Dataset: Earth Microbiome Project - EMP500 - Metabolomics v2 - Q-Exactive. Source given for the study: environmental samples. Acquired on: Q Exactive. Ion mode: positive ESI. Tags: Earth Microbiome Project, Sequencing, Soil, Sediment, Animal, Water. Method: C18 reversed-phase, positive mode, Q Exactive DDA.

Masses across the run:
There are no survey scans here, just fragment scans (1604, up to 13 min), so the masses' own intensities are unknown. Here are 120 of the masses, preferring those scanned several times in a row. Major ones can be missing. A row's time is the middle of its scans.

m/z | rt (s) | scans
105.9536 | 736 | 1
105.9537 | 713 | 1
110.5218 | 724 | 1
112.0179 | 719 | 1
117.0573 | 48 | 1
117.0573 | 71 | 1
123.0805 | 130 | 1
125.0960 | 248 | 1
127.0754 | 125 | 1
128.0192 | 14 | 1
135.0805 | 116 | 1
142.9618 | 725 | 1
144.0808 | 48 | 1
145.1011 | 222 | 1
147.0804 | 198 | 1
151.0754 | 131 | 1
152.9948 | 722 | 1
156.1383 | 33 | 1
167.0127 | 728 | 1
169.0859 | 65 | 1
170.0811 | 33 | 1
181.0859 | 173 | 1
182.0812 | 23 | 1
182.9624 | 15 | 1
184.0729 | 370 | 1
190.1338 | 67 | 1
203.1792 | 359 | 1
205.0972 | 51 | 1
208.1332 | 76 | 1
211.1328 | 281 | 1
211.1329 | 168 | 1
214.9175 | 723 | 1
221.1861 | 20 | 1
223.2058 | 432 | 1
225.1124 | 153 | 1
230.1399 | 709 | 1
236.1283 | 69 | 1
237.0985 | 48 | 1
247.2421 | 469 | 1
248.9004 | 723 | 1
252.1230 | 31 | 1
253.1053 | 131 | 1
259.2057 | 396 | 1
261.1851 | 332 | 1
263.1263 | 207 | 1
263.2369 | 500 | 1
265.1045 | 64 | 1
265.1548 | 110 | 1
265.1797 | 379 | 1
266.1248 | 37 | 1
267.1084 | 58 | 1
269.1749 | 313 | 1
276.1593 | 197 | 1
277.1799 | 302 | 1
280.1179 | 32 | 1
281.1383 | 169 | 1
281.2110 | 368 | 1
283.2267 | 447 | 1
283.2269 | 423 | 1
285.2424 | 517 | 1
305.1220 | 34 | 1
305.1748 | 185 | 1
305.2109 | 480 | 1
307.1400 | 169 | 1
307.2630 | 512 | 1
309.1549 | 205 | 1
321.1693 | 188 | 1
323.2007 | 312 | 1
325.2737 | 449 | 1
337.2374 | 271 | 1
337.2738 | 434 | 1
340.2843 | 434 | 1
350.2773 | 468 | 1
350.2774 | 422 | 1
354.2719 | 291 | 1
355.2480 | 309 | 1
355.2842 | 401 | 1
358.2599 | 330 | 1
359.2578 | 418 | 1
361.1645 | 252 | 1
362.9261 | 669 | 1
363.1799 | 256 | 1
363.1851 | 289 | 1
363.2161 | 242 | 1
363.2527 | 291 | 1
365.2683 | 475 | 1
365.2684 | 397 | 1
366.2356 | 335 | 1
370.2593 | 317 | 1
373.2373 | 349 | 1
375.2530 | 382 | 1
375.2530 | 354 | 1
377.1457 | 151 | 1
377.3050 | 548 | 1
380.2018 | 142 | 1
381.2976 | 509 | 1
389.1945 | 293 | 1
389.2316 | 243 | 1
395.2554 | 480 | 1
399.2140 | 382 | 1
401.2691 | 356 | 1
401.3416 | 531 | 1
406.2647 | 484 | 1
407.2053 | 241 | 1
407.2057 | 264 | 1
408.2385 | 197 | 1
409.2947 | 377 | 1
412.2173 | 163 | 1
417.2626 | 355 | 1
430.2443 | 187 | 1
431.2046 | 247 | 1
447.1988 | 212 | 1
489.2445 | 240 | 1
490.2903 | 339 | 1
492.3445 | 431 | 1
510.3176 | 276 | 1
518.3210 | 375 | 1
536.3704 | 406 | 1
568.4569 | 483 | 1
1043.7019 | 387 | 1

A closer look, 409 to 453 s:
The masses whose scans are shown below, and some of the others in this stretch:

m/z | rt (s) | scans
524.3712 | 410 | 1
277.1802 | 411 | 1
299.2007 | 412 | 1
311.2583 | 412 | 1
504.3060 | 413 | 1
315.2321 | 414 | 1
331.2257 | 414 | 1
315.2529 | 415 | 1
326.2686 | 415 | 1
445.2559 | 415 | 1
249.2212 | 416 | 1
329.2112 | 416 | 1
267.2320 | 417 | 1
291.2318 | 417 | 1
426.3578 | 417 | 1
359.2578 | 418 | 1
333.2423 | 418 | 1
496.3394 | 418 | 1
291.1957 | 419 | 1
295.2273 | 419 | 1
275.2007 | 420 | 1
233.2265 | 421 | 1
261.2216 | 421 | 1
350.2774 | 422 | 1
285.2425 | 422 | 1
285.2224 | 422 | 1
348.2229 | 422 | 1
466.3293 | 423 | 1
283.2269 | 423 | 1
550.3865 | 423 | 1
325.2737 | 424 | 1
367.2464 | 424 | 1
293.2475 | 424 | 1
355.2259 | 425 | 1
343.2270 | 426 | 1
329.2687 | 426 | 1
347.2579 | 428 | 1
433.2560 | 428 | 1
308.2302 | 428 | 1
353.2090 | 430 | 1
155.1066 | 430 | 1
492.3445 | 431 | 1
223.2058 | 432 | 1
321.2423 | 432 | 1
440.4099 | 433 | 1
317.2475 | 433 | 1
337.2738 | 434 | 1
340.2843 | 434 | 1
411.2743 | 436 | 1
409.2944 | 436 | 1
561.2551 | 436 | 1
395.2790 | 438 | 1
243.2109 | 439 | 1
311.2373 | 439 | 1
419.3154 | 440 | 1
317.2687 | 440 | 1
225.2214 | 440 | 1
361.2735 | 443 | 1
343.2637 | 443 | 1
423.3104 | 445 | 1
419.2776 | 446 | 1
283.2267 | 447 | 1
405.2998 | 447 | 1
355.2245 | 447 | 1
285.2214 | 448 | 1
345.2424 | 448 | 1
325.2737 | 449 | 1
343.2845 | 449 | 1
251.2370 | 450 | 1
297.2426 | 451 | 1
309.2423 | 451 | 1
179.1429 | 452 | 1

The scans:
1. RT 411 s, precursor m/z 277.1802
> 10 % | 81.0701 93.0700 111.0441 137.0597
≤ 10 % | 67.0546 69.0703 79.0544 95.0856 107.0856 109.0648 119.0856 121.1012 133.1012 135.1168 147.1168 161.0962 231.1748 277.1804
Ion formula C17H25O3+; adduct and structure open. Estimated probability 1.00.
Fragment ions:
67.0546: C5H7+
69.0703: C5H9+
79.0544: C6H7+ (C11H18O3 lost)
81.0701: C6H9+ (C11H16O3 lost)
93.0700: C7H9+ (C10H16O3 lost)
95.0856: C7H11+ (C10H14O3 lost)
107.0856: C8H11+ (C9H14O3 lost)
109.0648: C7H9O+ (C10H16O2 lost)
111.0441: C6H7O2+ (C11H18O lost)
119.0856: C9H11+ (C8H14O3 lost)
135.1168: C10H15+ (C7H10O3 lost)
137.0597: C8H9O2+ (C9H16O lost)
147.1168: C11H15+ (C6H10O3 lost)
161.0962: C11H13O+ (C6H12O2 lost)
231.1748: C16H23O+ (CH2O2 lost)
277.1804: C17H25O3+ precursor

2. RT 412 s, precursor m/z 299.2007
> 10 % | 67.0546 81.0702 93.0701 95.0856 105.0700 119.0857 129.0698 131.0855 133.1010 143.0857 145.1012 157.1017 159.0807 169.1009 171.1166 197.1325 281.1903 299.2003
Ion formula C20H27O2+; adduct and structure open. Estimated probability 1.00.
Fragment ions:
67.0546: C5H7+
81.0702: C6H9+
93.0701: C7H9+
95.0856: C7H11+
105.0700: C8H9+ (C12H18O2 lost)
119.0857: C9H11+ (C11H16O2 lost)
129.0698: C10H9+ (C10H18O2 lost)
143.0857: C11H11+ (C9H16O2 lost)
157.1017: C12H13+ (C8H14O2 lost)
159.0807: C11H11O+ (C9H16O lost)
169.1009: C13H13+ (C7H14O2 lost)
171.1166: C13H15+ (C7H12O2 lost)
197.1325: C15H17+ (C5H10O2 lost)
281.1903: C20H25O+ (H2O lost)
299.2003: C20H27O2+ precursor

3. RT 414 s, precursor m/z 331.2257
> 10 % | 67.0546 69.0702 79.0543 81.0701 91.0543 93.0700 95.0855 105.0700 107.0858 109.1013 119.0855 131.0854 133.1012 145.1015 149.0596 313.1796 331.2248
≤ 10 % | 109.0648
C19H32NaO3+ fits the precursor's mass; [M+Na]+ of C19H32O3. Structure not assigned.
Fragment ions:
67.0546: C5H7+
69.0702: C5H9+
79.0543: C6H7+
81.0701: C6H9+
91.0543: C7H7+
93.0700: C7H9+
95.0855: C7H11+
105.0700: C8H9+
107.0858: C8H11+
109.0648: C7H9O+
109.1013: C8H13+
119.0855: C9H11+
149.0596: C9H9O2+
331.2248: C19H32NaO3+ precursor

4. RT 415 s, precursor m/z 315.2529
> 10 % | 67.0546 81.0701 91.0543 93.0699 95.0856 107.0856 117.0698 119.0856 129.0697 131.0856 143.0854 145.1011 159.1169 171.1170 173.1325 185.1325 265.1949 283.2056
Ion formula C18H35O4+; adduct and structure open. Another ion of the same compound would help confirm this. Estimated probability 0.97.
Fragment ions:
67.0546: C5H7+
81.0701: C6H9+
91.0543: C7H7+
93.0699: C7H9+
95.0856: C7H11+
107.0856: C8H11+
117.0698: C9H9+
119.0856: C9H11+
129.0697: C10H9+
143.0854: C11H11+
159.1169: C12H15+
171.1170: C13H15+
173.1325: C13H17+

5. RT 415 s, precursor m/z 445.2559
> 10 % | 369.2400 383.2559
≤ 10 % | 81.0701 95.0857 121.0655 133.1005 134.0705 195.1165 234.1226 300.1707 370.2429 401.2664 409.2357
Ion C24H38NaO6+, likely [M+Na]+ of C24H38O6; structure open. Estimated probability 0.95.
Chance of each structure for C24H38O6 [M+Na]+:
CC(C=CC(=O)O)C1CCC2C3C(O)C(O)C4CC(O)CCC4(C)C3CC(O)C12C: 15%
something else: 85%
Fragment ions:
369.2400: C22H34NaO3+ (C2H4O3 lost)
383.2559: C23H36NaO3+ (CH2O3 lost)
401.2664: C23H38NaO4+ (CO2 lost)

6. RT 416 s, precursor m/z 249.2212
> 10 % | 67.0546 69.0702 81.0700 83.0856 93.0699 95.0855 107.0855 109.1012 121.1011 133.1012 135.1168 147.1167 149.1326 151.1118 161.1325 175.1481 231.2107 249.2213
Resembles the [M+H-H2O]+ spectrum of FA 18:3 (m/z 261.2213); the precursor differs by -C. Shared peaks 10, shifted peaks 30. That gives C17H29O+.
Fragment ions:
67.0546: C5H7+ (C12H22O lost)
69.0702: C5H9+ (C12H20O lost)
81.0700: C6H9+ (C11H20O lost)
83.0856: C6H11+ (C11H18O lost)
93.0699: C7H9+ (C10H20O lost)
95.0855: C7H11+ (C10H18O lost)
107.0855: C8H11+ (C9H18O lost)
109.1012: C8H13+ (C9H16O lost)
135.1168: C10H15+ (C7H14O lost)
147.1167: C11H15+ (C6H14O lost)
149.1326: C11H17+ (C6H12O lost)
151.1118: C10H15O+ (C7H14 lost)
161.1325: C12H17+ (C5H12O lost)
175.1481: C13H19+ (C4H10O lost)
231.2107: C17H27+ (H2O lost)
249.2213: C17H29O+ precursor

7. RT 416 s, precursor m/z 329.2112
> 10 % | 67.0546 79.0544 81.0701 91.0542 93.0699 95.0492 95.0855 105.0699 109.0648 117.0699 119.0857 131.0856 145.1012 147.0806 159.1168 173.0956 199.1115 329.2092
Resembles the [M+H]+ spectrum of 9-hydroxy-1,4a-dimethyl-7-propan-2-yl-2,3,4,9,10,10a-hexahydrophenanthrene-1-carboxylic acid (CC(C)c1ccc2c(c1)C(O)CC1C(C)(C(=O)O)CCCC21C, m/z 317.2111); the precursor differs by +C. 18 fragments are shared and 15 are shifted. Formula C21H28O3, [M+H]+. The link is tentative.
Fragment ions:
67.0546: C5H7+
79.0544: C6H7+
81.0701: C6H9+
91.0542: C7H7+
93.0699: C7H9+
95.0492: C6H7O+
95.0855: C7H11+
105.0699: C8H9+
117.0699: C9H9+
119.0857: C9H11+
147.0806: C10H11O+ (C11H18O2 lost)
159.1168: C12H15+ (C9H14O3 lost)
173.0956: C12H13O+ (C9H16O2 lost)
199.1115: C14H15O+ (C7H14O2 lost)
329.2092: C21H29O3+ precursor

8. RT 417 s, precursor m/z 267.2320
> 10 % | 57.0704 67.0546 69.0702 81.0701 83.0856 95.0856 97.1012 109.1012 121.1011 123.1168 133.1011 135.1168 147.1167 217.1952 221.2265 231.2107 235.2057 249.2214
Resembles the [M+H-H2O]+ spectrum of FA 18:1;O methyl ester (m/z 295.2632); the precursor differs by -C2H4. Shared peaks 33, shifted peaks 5. Ion formula C17H31O2+. The scaffold is a hypothesis.
Fragment ions:
57.0704: C4H9+
67.0546: C5H7+
69.0702: C5H9+ (C12H22O2 lost)
81.0701: C6H9+ (C11H22O2 lost)
83.0856: C6H11+ (C11H20O2 lost)
95.0856: C7H11+ (C10H20O2 lost)
97.1012: C7H13+ (C10H18O2 lost)
109.1012: C8H13+ (C9H18O2 lost)
123.1168: C9H15+ (C8H16O2 lost)
135.1168: C10H15+ (C7H16O2 lost)
217.1952: C16H25+
221.2265: C16H29+ (CH2O2 lost)
235.2057: C16H27O+ (CH4O lost)

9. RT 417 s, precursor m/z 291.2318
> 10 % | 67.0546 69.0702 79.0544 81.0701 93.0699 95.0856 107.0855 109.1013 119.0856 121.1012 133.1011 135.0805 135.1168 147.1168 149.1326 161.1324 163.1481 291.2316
Ion formula C19H31O2+; adduct and structure open. Estimated probability 1.00. Class: Fatty Acyls.
Fragment ions:
67.0546: C5H7+
69.0702: C5H9+
79.0544: C6H7+
81.0701: C6H9+
93.0699: C7H9+ (C12H22O2 lost)
95.0856: C7H11+ (C12H20O2 lost)
107.0855: C8H11+ (C11H20O2 lost)
109.1013: C8H13+ (C11H18O2 lost)
119.0856: C9H11+ (C10H20O2 lost)
135.1168: C10H15+ (C9H16O2 lost)
147.1168: C11H15+ (C8H16O2 lost)
149.1326: C11H17+ (C8H14O2 lost)
161.1324: C12H17+ (C7H14O2 lost)
163.1481: C12H19+ (C7H12O2 lost)
291.2316: C19H31O2+ precursor

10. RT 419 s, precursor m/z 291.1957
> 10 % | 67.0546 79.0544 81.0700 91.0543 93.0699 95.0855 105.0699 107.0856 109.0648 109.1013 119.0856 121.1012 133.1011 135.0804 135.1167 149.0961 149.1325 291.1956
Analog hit: FA 18:3;O | [M+H-H2O]+ | delta +13.9793 | +O -H2. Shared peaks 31, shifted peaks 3. Ion formula C18H27O3+. Suggests CH2 oxidized to a carbonyl. The link is tentative.
Fragment ions:
67.0546: C5H7+
79.0544: C6H7+
81.0700: C6H9+
91.0543: C7H7+
93.0699: C7H9+ (C11H18O3 lost)
95.0855: C7H11+ (C11H16O3 lost)
105.0699: C8H9+ (C10H18O3 lost)
107.0856: C8H11+ (C10H16O3 lost)
109.0648: C7H9O+ (C11H18O2 lost)
109.1013: C8H13+ (C10H14O3 lost)
119.0856: C9H11+ (C9H16O3 lost)
135.1167: C10H15+ (C8H12O3 lost)
149.0961: C10H13O+ (C8H14O2 lost)
149.1325: C11H17+ (C7H10O3 lost)
291.1956: C18H27O3+ precursor

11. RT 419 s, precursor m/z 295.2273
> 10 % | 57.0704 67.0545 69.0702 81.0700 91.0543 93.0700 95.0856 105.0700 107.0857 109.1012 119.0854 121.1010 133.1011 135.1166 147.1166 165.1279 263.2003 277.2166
C18H31O3+ fits the precursor's mass; [M+H]+ of C18H30O3. Structure not assigned.
Fragment ions:
57.0704: C4H9+
67.0545: C5H7+
69.0702: C5H9+
81.0700: C6H9+
91.0543: C7H7+
93.0700: C7H9+
95.0856: C7H11+
105.0700: C8H9+ (C10H22O3 lost)
107.0857: C8H11+ (C10H20O3 lost)
109.1012: C8H13+ (C10H18O3 lost)
119.0854: C9H11+ (C9H20O3 lost)
135.1166: C10H15+ (C8H16O3 lost)
147.1166: C11H15+ (C7H16O3 lost)
165.1279: C11H17O+ (C7H14O2 lost)
263.2003: C17H27O2+ (CH4O lost)
277.2166: C18H29O2+ (H2O lost)

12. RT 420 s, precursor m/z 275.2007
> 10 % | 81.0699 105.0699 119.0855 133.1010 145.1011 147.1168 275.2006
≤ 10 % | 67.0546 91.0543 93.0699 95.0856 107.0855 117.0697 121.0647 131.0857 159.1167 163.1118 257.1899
Ion formula C18H27O2+; adduct and structure open. Estimated probability 1.00. Class: Fatty Acyls.
Fragment ions:
67.0546: C5H7+
81.0699: C6H9+ (C12H18O2 lost)
91.0543: C7H7+ (C11H20O2 lost)
93.0699: C7H9+ (C11H18O2 lost)
95.0856: C7H11+ (C11H16O2 lost)
105.0699: C8H9+ (C10H18O2 lost)
107.0855: C8H11+ (C10H16O2 lost)
117.0697: C9H9+ (C9H18O2 lost)
119.0855: C9H11+ (C9H16O2 lost)
121.0647: C8H9O+ (C10H18O lost)
147.1168: C11H15+ (C7H12O2 lost)
159.1167: C12H15+ (C6H12O2 lost)
163.1118: C11H15O+ (C7H12O lost)
257.1899: C18H25O+ (H2O lost)
275.2006: C18H27O2+ precursor

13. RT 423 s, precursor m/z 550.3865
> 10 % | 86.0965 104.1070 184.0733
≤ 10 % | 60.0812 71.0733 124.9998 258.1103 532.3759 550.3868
Fragments are those of a lysophosphatidylcholine. Mass fits LPC 20:1, C28H56NO7P, as [M+H]+.
Fragment ions:
60.0812: C3H10N+
86.0965: C5H12N+
104.1070: C5H14NO+
124.9998: C2H6O4P+
184.0733: C5H15NO4P+
550.3868: C28H57NO7P+ precursor

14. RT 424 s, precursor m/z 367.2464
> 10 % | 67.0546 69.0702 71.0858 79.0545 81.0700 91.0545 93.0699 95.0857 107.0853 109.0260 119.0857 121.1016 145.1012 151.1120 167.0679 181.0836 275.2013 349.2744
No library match. No confident formula. By mass alone: 151.1120 C10H15O+, 119.0857 C9H11+, 107.0853 C8H11+, 95.0857 C7H11+, 93.0699 C7H9+, 91.0545 C7H7+, 81.0700 C6H9+, 79.0545 C6H7+, 71.0858 C5H11+, 69.0702 C5H9+, 67.0546 C5H7+.

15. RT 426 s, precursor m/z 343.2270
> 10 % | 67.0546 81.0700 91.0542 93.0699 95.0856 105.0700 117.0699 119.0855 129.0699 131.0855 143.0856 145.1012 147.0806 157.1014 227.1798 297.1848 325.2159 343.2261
Ion formula C22H31O3+; adduct and structure open. Estimated probability 1.00.
Fragment ions:
67.0546: C5H7+
81.0700: C6H9+
91.0542: C7H7+
93.0699: C7H9+
95.0856: C7H11+
105.0700: C8H9+
117.0699: C9H9+
119.0855: C9H11+
129.0699: C10H9+
143.0856: C11H11+
147.0806: C10H11O+ (C12H20O2 lost)
157.1014: C12H13+ (C10H18O3 lost)
227.1798: C17H23+ (C5H8O3 lost)
297.1848: C20H25O2+ (C2H6O lost)
325.2159: C22H29O2+ (H2O lost)
343.2261: C22H31O3+ precursor

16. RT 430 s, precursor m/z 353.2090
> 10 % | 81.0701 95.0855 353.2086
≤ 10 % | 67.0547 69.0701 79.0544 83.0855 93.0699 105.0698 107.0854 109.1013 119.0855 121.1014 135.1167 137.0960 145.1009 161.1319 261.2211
Best formula C21H30O3 as [M+Na]+; not identified further.
Fragment ions:
67.0547: C5H7+
69.0701: C5H9+
79.0544: C6H7+
81.0701: C6H9+
83.0855: C6H11+
93.0699: C7H9+
95.0855: C7H11+
105.0698: C8H9+
107.0854: C8H11+
109.1013: C8H13+
119.0855: C9H11+
135.1167: C10H15+
137.0960: C9H13O+
161.1319: C12H17+ (C9H13NaO3 lost)
261.2211: C18H29O+ (C3HNaO2 lost)
353.2086: C21H30NaO3+ precursor

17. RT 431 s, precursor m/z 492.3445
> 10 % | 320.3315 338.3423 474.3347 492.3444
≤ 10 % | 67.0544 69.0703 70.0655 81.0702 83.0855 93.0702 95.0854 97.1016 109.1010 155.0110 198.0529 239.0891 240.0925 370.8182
[M+H]+ of LPE O-20:2, C25H50NO6P. Estimated probability 0.92.
Fragment ions:
69.0703: C5H9+
70.0655: C4H8N+
81.0702: C6H9+
83.0855: C6H11+
93.0702: C7H9+
95.0854: C7H11+
97.1016: C7H13+
155.0110: C3H8O5P+
320.3315: C22H42N+ (C3H9O6P lost)
338.3423: C22H44NO+ (C3H7O5P lost)
474.3347: C25H49NO5P+ (H2O lost)
492.3444: C25H51NO6P+ precursor

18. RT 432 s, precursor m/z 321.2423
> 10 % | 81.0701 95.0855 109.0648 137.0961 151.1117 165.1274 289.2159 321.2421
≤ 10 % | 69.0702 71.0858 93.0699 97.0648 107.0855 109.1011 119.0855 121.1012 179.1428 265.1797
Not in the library, but it fragments like FA 18:4 ethyl ester offset by +15.9949 = +O. (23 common, 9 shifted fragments) That gives C20H32O3 ([M+H]+). The scaffold is a hypothesis.
Fragment ions:
69.0702: C5H9+
81.0701: C6H9+
93.0699: C7H9+
95.0855: C7H11+
97.0648: C6H9O+
107.0855: C8H11+
109.0648: C7H9O+
109.1011: C8H13+
119.0855: C9H11+
137.0961: C9H13O+ (C11H20O2 lost)
151.1117: C10H15O+ (C10H18O2 lost)
165.1274: C11H17O+ (C9H16O2 lost)
179.1428: C12H19O+ (C8H14O2 lost)
321.2421: C20H33O3+ precursor

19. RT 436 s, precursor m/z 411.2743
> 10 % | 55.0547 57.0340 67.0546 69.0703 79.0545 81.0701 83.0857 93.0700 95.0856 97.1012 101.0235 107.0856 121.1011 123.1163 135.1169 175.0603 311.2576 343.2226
Best ion formula, uncertain: C23H39O6+. Estimated probability 0.80.
Fragment ions:
55.0547: C4H7+
57.0340: C3H5O+
67.0546: C5H7+
69.0703: C5H9+
79.0545: C6H7+
81.0701: C6H9+
83.0857: C6H11+
93.0700: C7H9+
95.0856: C7H11+
97.1012: C7H13+
101.0235: C4H5O3+
107.0856: C8H11+
123.1163: C9H15+
135.1169: C10H15+
175.0603: C7H11O5+
311.2576: C19H35O3+ (C4H4O3 lost)

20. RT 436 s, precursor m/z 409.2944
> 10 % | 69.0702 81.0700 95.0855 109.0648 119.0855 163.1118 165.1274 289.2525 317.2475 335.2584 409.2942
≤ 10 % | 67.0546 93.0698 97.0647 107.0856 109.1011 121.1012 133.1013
Ion C24H41O5+, likely [M+H]+ of C24H40O5; structure open. Estimated probability 0.78. Class: Fatty Acyls.
Fragment ions:
67.0546: C5H7+
69.0702: C5H9+
81.0700: C6H9+
93.0698: C7H9+
95.0855: C7H11+
97.0647: C6H9O+
107.0856: C8H11+
109.0648: C7H9O+
109.1011: C8H13+
119.0855: C9H11+
163.1118: C11H15O+
165.1274: C11H17O+
289.2525: C20H33O+ (C4H8O4 lost)
317.2475: C21H33O2+ (C3H8O3 lost)
335.2584: C21H35O3+ (C3H6O2 lost)
409.2942: C24H41O5+ precursor

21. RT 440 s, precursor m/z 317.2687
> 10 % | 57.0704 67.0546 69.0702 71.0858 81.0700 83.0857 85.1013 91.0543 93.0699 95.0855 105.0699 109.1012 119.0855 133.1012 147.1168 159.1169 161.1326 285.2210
Ion C18H37O4+, likely [M+H]+ of C18H36O4; structure open. Estimated probability 0.95.
Fragment ions:
57.0704: C4H9+
67.0546: C5H7+
69.0702: C5H9+
71.0858: C5H11+
81.0700: C6H9+
83.0857: C6H11+
85.1013: C6H13+
91.0543: C7H7+
93.0699: C7H9+
95.0855: C7H11+
105.0699: C8H9+
109.1012: C8H13+
119.0855: C9H11+
147.1168: C11H15+
159.1169: C12H15+
161.1326: C12H17+

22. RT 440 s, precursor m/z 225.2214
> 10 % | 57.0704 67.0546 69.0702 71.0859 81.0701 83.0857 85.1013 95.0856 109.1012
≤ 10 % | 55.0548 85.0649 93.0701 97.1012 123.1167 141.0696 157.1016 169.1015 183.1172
Ion formula C15H29O+; adduct and structure open. Estimated probability 1.00. Class: Fatty Acyls.
Fragment ions:
55.0548: C4H7+ (C11H22O lost)
57.0704: C4H9+ (C11H20O lost)
67.0546: C5H7+ (C10H22O lost)
69.0702: C5H9+ (C10H20O lost)
71.0859: C5H11+ (C10H18O lost)
81.0701: C6H9+ (C9H20O lost)
83.0857: C6H11+ (C9H18O lost)
85.1013: C6H13+ (C9H16O lost)
95.0856: C7H11+ (C8H18O lost)
97.1012: C7H13+ (C8H16O lost)
109.1012: C8H13+ (C7H16O lost)
123.1167: C9H15+ (C6H14O lost)

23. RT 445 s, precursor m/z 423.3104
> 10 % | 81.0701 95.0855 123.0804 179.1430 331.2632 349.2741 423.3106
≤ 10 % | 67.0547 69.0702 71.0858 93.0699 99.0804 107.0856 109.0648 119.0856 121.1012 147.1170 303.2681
Ion formula C25H43O5+; adduct and structure open. Estimated probability 0.97.
Fragment ions:
67.0547: C5H7+
69.0702: C5H9+
71.0858: C5H11+
81.0701: C6H9+
93.0699: C7H9+
95.0855: C7H11+
99.0804: C6H11O+
107.0856: C8H11+
109.0648: C7H9O+
119.0856: C9H11+
123.0804: C8H11O+
147.1170: C11H15+
179.1430: C12H19O+
303.2681: C21H35O+ (C4H8O4 lost)
331.2632: C22H35O2+ (C3H8O3 lost)
349.2741: C22H37O3+ (C3H6O2 lost)
423.3106: C25H43O5+ precursor

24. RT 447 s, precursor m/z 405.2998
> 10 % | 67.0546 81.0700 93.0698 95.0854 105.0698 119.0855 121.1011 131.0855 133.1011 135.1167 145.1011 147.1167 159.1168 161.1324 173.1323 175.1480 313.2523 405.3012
Ion formula C25H41O4+; adduct and structure open. Estimated probability 1.00. Class: Glycerolipids.
Fragment ions:
67.0546: C5H7+
81.0700: C6H9+
93.0698: C7H9+
95.0854: C7H11+
105.0698: C8H9+
119.0855: C9H11+
135.1167: C10H15+
147.1167: C11H15+
159.1168: C12H15+
161.1324: C12H17+
173.1323: C13H17+
175.1480: C13H19+
313.2523: C22H33O+ (C3H8O3 lost)
405.3012: C25H41O4+ precursor

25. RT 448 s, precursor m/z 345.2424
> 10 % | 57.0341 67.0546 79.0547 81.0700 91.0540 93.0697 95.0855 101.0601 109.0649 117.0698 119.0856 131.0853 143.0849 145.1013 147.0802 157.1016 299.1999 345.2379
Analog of Canrenoic acid (CC12CCC(=O)C=C1C=CC1C2CCC2(C)C1CCC2(O)CCC(=O)O); mass difference -13.9793, +H2 -O. (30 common, 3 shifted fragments) So [M+H]+ of C22H32O3. The formula is firmer than the structure.
Fragment ions:
67.0546: C5H7+
79.0547: C6H7+
81.0700: C6H9+
91.0540: C7H7+
93.0697: C7H9+
95.0855: C7H11+
109.0649: C7H9O+
117.0698: C9H9+
119.0856: C9H11+
143.0849: C11H11+
147.0802: C10H11O+ (C12H22O2 lost)
157.1016: C12H13+ (C10H20O3 lost)

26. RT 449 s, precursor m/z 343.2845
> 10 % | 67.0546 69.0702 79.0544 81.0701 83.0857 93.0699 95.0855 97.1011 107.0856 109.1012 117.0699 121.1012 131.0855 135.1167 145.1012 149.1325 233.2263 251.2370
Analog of MG 16:1; mass difference +14.0157, +CH2. (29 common, 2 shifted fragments) Formula C20H38O4, [M+H]+. The link is tentative.
Fragment ions:
67.0546: C5H7+
69.0702: C5H9+
79.0544: C6H7+
81.0701: C6H9+
83.0857: C6H11+
93.0699: C7H9+
95.0855: C7H11+
97.1011: C7H13+
107.0856: C8H11+
109.1012: C8H13+
135.1167: C10H15+
149.1325: C11H17+
233.2263: C17H29+
251.2370: C17H31O+ (C3H8O3 lost)

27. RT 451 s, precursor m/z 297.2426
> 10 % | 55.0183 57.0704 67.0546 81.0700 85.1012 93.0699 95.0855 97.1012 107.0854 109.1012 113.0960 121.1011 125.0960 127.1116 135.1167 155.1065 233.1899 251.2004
A weak lead: FA 16:2;O ethyl ester, C18H32O3, [M+H]+. Estimated probability 0.51.
Fragment ions:
55.0183: C3H3O+
57.0704: C4H9+
67.0546: C5H7+
81.0700: C6H9+
85.1012: C6H13+
93.0699: C7H9+
95.0855: C7H11+
97.1012: C7H13+
107.0854: C8H11+ (C10H22O3 lost)
109.1012: C8H13+ (C10H20O3 lost)
113.0960: C7H13O+ (C11H20O2 lost)
125.0960: C8H13O+ (C10H20O2 lost)
127.1116: C8H15O+ (C10H18O2 lost)
135.1167: C10H15+ (C8H18O3 lost)
155.1065: C9H15O2+ (C9H18O lost)
233.1899: C16H25O+
251.2004: C16H27O2+ (C2H6O lost)

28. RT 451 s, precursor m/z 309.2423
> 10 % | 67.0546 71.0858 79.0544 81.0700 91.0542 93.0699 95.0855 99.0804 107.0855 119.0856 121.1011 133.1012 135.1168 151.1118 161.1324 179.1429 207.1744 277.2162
A weak lead: FA 18:3;O methyl ester, C19H32O3, [M+H]+. Estimated probability 0.65.
Fragment ions:
67.0546: C5H7+
71.0858: C5H11+
79.0544: C6H7+
81.0700: C6H9+
91.0542: C7H7+
93.0699: C7H9+
95.0855: C7H11+
99.0804: C6H11O+
107.0855: C8H11+
119.0856: C9H11+ (C10H22O3 lost)
135.1168: C10H15+ (C9H18O3 lost)
151.1118: C10H15O+ (C9H18O2 lost)
161.1324: C12H17+ (C7H16O3 lost)
179.1429: C12H19O+ (C7H14O2 lost)
207.1744: C14H23O+ (C5H10O2 lost)
277.2162: C18H29O2+ (CH4O lost)

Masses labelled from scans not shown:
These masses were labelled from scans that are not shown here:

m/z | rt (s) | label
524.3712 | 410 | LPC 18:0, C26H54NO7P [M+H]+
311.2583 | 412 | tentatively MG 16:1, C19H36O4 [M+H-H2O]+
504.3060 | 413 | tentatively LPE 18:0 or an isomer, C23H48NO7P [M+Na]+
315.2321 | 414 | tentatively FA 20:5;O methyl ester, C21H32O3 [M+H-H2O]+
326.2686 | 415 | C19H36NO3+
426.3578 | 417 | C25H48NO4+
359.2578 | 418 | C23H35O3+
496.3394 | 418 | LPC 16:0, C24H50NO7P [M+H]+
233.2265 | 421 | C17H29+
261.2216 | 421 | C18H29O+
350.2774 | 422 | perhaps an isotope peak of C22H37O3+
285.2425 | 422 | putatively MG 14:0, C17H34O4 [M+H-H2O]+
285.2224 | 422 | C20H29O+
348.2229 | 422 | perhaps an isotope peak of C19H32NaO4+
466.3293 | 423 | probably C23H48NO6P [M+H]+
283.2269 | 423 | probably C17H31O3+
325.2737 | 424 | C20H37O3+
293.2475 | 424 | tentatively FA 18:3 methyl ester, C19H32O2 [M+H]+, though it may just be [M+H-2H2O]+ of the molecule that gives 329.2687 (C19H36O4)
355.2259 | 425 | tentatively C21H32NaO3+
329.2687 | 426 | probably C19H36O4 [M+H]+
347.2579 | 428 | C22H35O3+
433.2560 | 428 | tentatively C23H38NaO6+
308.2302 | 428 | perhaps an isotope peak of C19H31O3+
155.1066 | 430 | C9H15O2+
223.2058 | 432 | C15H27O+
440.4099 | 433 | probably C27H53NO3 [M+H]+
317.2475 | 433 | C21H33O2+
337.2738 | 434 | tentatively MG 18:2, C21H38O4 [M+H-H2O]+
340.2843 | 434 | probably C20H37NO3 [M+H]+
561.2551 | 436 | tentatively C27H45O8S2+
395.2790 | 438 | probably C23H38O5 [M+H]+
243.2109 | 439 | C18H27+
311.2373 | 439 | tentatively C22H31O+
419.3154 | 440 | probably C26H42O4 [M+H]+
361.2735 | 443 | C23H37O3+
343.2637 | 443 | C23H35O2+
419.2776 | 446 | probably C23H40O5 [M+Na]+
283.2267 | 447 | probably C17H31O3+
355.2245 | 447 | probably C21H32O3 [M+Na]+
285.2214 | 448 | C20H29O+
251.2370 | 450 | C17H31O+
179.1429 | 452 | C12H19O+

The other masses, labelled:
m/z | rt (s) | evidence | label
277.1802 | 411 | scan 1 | C17H25O3+
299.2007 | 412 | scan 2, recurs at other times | C20H27O2+ (perhaps background, or a peak's tail)
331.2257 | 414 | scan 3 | probably C19H32O3 [M+Na]+
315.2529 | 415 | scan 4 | probably C18H35O4+
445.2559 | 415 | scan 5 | probably C24H38O6 [M+Na]+
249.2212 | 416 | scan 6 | C17H29O+
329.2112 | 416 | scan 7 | probably C21H28O3 [M+H]+
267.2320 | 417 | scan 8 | C17H31O2+
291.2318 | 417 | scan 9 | C19H31O2+
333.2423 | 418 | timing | probably [M+H]+ of the molecule that gives 315.2321 (tentatively FA 20:5;O methyl ester)
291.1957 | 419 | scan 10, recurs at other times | C18H27O3+ (perhaps background, or a peak's tail)
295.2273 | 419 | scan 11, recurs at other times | probably C18H30O3 [M+H]+ (perhaps background, or a peak's tail)
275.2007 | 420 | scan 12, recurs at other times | C18H27O2+ (perhaps background, or a peak's tail)
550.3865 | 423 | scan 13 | LPC 20:1, C28H56NO7P [M+H]+
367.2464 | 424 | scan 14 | no label
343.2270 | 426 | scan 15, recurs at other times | C22H31O3+ (perhaps background, or a peak's tail)
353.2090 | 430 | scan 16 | probably C21H30O3 [M+Na]+
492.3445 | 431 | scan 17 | LPE O-20:2, C25H50NO6P [M+H]+
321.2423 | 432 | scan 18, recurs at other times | probably C20H32O3 [M+H]+ (perhaps background, or a peak's tail)
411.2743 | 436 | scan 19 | tentatively C23H39O6+
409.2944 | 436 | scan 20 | probably C24H40O5 [M+H]+
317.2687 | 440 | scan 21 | probably C18H36O4 [M+H]+
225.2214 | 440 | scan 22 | C15H29O+
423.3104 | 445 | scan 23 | C25H43O5+
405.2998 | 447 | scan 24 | C25H41O4+
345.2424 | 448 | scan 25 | probably C22H32O3 [M+H]+
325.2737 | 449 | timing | probably [M+H-H2O]+ of the molecule that gives 343.2845 (C20H38O4)
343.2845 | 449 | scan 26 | probably C20H38O4 [M+H]+
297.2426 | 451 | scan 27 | tentatively FA 16:2;O ethyl ester, C18H32O3 [M+H]+
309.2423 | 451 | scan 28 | tentatively FA 18:3;O methyl ester, C19H32O3 [M+H]+

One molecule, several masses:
- At 414 s, 2 masses probably come from one molecule, tentatively FA 20:5;O methyl ester (C21H32O3): 315.2321 [M+H-H2O]+ and 333.2423 [M+H]+.
- At 449 s, 2 masses probably come from one molecule, C20H38O4: 343.2845 [M+H]+ and 325.2737 [M+H-H2O]+.